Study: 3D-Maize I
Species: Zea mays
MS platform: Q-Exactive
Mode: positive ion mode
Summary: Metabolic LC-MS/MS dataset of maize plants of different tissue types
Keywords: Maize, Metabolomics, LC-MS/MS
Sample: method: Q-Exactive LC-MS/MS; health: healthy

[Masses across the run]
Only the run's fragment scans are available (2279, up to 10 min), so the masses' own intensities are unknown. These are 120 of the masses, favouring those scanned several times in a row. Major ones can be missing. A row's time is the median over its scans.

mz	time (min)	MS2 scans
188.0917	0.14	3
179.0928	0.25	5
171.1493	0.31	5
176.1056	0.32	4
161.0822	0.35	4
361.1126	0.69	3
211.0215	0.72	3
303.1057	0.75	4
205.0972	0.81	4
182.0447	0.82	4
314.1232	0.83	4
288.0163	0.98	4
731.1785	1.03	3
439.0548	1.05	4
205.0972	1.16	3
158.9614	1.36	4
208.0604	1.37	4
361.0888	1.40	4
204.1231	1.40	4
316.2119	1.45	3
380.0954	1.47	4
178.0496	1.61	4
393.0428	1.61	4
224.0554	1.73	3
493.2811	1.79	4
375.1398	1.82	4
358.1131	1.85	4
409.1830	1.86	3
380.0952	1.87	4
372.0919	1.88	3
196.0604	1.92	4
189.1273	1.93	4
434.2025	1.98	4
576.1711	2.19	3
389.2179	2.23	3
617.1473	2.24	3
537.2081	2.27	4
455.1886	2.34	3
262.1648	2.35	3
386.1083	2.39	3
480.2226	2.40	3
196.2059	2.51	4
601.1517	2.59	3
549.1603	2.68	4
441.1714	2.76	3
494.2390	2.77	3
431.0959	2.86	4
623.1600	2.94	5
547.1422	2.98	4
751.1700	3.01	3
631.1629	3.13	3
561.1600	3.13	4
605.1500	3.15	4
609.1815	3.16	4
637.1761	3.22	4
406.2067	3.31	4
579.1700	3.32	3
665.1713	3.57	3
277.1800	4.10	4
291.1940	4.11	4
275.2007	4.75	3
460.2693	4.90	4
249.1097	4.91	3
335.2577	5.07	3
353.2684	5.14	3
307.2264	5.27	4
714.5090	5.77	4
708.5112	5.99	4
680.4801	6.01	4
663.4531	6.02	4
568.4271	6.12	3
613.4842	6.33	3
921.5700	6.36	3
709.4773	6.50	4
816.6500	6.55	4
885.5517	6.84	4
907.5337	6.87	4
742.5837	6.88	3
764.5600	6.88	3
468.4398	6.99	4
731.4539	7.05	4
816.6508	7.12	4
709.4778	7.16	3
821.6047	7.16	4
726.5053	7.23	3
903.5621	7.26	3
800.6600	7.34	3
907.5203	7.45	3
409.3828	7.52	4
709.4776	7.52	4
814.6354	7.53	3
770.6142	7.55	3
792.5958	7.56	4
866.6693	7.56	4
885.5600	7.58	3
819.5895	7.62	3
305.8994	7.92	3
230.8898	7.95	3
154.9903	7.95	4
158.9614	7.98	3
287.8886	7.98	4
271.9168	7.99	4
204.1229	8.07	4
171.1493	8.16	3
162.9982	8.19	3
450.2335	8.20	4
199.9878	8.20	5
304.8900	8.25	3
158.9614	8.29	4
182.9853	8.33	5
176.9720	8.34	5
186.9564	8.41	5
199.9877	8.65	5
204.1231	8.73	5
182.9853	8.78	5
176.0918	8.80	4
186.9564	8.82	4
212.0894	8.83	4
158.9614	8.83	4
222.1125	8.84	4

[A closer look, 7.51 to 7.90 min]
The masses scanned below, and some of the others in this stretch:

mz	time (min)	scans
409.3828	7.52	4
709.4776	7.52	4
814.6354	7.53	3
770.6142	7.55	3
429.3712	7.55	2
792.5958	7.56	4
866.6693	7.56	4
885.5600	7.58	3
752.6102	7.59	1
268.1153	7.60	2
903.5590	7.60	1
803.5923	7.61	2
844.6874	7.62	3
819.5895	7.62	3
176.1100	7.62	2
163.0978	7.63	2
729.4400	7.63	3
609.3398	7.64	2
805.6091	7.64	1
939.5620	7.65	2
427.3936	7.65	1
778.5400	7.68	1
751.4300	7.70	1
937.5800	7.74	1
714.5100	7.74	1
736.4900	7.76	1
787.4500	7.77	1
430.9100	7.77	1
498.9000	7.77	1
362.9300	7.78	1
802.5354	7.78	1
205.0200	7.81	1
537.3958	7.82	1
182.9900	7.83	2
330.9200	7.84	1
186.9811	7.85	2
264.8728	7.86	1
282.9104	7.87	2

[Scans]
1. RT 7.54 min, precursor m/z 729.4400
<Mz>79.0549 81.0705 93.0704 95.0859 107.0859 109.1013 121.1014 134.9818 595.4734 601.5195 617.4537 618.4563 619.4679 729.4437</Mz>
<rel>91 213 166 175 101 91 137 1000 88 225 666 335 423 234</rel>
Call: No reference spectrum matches. No confident formula. By mass alone: 121.1014 C9H13+, 109.1013 C8H13+, 107.0859 C8H11+, 95.0859 C7H11+, 93.0704 C7H9+, 81.0705 C6H9+, 79.0549 C6H7+.

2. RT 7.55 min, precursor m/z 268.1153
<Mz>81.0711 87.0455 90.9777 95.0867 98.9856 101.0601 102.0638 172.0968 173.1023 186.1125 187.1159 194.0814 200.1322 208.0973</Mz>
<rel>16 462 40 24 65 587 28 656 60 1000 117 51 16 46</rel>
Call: C11H19NNaO5+; most likely C11H19NO5 as [M+Na]+. No structure assigned. Another ion of the same compound would help confirm this. Confidence 0.85.
Peak assignments:
  101.0601: C5H9O2+
  172.0968: C8H14NO3+ loss of C3H5NaO2
  186.1125: C9H16NO3+ loss of C2H3NaO2
  194.0814: C10H12NO3+
  208.0973: C11H14NO3+

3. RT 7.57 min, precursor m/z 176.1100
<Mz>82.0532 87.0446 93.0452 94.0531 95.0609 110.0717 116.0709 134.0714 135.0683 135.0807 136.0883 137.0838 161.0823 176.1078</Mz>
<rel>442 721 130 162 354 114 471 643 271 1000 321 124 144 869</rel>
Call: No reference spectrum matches. No confident formula.

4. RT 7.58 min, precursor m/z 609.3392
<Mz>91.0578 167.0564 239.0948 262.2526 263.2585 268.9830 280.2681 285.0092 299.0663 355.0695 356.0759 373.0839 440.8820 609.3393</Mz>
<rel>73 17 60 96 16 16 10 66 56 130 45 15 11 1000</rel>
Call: Likely siloxane background ion. A better scan would help confirm this. Confidence 0.93.

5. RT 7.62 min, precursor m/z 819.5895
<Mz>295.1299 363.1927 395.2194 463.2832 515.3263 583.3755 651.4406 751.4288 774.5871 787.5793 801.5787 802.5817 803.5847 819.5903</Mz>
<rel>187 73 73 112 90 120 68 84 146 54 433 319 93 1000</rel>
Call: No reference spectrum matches. No confident formula. Mass differences fit H2O to 801.5787.

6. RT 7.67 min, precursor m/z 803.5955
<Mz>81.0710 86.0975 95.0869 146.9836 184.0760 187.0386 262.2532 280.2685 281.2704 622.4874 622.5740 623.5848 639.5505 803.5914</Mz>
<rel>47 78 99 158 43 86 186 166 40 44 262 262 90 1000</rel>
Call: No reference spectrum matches. No confident formula.

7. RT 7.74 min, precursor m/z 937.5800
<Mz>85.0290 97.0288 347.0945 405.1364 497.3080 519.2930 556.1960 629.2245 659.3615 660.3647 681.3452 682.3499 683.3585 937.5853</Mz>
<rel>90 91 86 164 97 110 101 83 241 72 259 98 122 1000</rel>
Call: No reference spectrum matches. No confident formula. By mass alone: 97.0288 C5H5O2+, 85.0290 C4H5O2+.

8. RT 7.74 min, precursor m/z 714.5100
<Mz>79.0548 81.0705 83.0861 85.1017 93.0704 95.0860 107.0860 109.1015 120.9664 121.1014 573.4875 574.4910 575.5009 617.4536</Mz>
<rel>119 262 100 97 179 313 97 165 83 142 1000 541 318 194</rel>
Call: phosphatidylethanolamine; PE 34:3; C39H72NO8P; [M+H]+. Sum composition; the individual chains are not resolved.
Peak assignments:
  79.0548: C6H7+
  81.0705: C6H9+
  83.0861: C6H11+
  85.1017: C6H13+
  93.0704: C7H9+
  95.0860: C7H11+
  107.0860: C8H11+
  109.1015: C8H13+
  121.1014: C9H13+
  573.4875: C37H65O4+
  617.4536: C34H66O7P+ loss of C5H7NO

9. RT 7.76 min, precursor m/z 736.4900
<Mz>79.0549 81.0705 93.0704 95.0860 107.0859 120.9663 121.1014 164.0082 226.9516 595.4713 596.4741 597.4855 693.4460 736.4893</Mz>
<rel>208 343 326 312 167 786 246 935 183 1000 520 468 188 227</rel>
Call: Elutes with scan 8, and together they fit one molecule, C39H72NO8P, as [M+H]+ there and [M+Na]+ here. Probably PE 34:3, C39H72NO8P, as [M+Na]+. Another ion of the same compound would help confirm this. Confidence 0.84.
Peak assignments:
  79.0549: C6H7+
  81.0705: C6H9+
  93.0704: C7H9+
  95.0860: C7H11+
  107.0859: C8H11+
  121.1014: C9H13+
  164.0082: C2H8NNaO4P+
  693.4460: C37H67NaO8P+ loss of C2H5N
  736.4893: C39H72NNaO8P+ precursor

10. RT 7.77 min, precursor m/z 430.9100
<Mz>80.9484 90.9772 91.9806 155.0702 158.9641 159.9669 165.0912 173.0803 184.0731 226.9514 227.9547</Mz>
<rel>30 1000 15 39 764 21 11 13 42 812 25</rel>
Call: Likely salt cluster ion. Confidence 0.80.

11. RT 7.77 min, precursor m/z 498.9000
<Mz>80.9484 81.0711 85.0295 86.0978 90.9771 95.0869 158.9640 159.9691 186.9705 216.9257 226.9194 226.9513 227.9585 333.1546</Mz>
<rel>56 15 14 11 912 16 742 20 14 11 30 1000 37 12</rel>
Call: Likely salt cluster ion. Confidence 0.96.

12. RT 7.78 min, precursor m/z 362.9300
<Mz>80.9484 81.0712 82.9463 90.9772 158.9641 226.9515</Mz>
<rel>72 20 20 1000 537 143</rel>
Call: Likely salt cluster ion. Confidence 0.97.

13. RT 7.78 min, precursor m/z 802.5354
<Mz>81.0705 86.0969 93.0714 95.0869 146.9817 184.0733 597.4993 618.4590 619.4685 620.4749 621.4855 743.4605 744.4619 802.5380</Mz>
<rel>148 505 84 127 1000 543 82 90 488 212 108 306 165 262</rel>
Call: The ion is C44H78NNaO8P+. Confidence 0.97.
Peak assignments:
  81.0705: C6H9+
  86.0969: C5H12N+
  146.9817: C2H5NaO4P+
  743.4605: C41H69NaO8P+ loss of C3H9N
  744.4619: C40H68NNaO8P+ loss of C4H10
  802.5380: C44H78NNaO8P+ precursor

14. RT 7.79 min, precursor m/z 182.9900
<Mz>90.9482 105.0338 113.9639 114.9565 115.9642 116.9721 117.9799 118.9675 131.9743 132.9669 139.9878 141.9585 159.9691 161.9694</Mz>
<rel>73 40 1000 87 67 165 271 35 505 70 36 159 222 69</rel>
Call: Likely inorganic or metal-containing ion. Confidence 0.80.

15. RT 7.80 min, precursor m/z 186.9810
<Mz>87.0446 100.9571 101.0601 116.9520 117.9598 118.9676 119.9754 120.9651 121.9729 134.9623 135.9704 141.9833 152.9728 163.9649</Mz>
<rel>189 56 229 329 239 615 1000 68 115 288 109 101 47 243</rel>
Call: Likely inorganic or metal-containing ion. Confidence 0.80.

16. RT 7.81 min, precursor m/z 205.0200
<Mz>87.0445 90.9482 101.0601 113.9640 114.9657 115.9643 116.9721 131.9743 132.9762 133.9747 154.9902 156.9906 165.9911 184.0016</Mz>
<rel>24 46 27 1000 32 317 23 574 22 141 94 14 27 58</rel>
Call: Likely inorganic or metal-containing ion. Confidence 0.80.

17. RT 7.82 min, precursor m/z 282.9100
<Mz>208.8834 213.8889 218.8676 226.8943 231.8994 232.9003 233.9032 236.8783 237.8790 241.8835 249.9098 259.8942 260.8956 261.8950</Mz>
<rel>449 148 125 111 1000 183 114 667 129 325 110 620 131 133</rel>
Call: Likely inorganic or metal-containing ion. Confidence 0.80.

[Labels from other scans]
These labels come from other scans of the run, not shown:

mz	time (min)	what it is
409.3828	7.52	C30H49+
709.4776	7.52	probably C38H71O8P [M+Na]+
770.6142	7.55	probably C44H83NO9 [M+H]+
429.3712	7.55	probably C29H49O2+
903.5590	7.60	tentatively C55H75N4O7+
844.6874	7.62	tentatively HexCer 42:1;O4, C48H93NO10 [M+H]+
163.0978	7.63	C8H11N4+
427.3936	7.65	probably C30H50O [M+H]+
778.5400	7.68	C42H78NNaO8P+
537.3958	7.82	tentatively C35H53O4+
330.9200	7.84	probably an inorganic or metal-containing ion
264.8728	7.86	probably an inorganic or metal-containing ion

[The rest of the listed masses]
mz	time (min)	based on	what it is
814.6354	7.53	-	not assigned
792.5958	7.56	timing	probably [M+Na]+ of the molecule that gives 770.6142 (C44H83NO9)
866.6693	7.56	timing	probably [M+Na]+ of the molecule that gives 844.6874 (tentatively HexCer 42:1;O4)
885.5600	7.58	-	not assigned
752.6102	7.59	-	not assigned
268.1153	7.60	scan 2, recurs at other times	probably C11H19NO5 [M+Na]+ (perhaps background, or a peak's tail)
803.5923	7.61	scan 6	not assigned
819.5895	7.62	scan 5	not assigned
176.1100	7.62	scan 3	not assigned
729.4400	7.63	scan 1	not assigned
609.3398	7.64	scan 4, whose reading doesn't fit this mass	not assigned
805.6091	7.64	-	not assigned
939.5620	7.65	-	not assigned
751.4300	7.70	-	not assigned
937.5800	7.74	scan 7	not assigned
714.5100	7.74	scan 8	PE 34:3, C39H72NO8P [M+H]+
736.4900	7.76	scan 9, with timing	probably [M+Na]+ of the molecule that gives 714.5100 (PE 34:3)
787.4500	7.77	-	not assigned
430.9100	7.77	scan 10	probably a salt cluster ion
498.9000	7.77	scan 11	probably a salt cluster ion
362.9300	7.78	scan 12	probably a salt cluster ion
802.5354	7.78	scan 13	C44H78NNaO8P+
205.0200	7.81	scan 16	probably an inorganic or metal-containing ion
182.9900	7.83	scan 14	probably an inorganic or metal-containing ion
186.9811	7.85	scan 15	probably an inorganic or metal-containing ion
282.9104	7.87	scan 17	probably an inorganic or metal-containing ion

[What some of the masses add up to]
- At 7.55 min, 2 masses probably come from one molecule, C44H83NO9: 770.6142 [M+H]+ and 792.5958 [M+Na]+.
- At 7.62 min, 2 masses probably come from one molecule, tentatively HexCer 42:1;O4 (C48H93NO10): 844.6874 [M+H]+ and 866.6693 [M+Na]+.
- At 7.74 min, 2 masses probably come from one molecule, PE 34:3 (C39H72NO8P): 714.5100 [M+H]+ and 736.4900 [M+Na]+.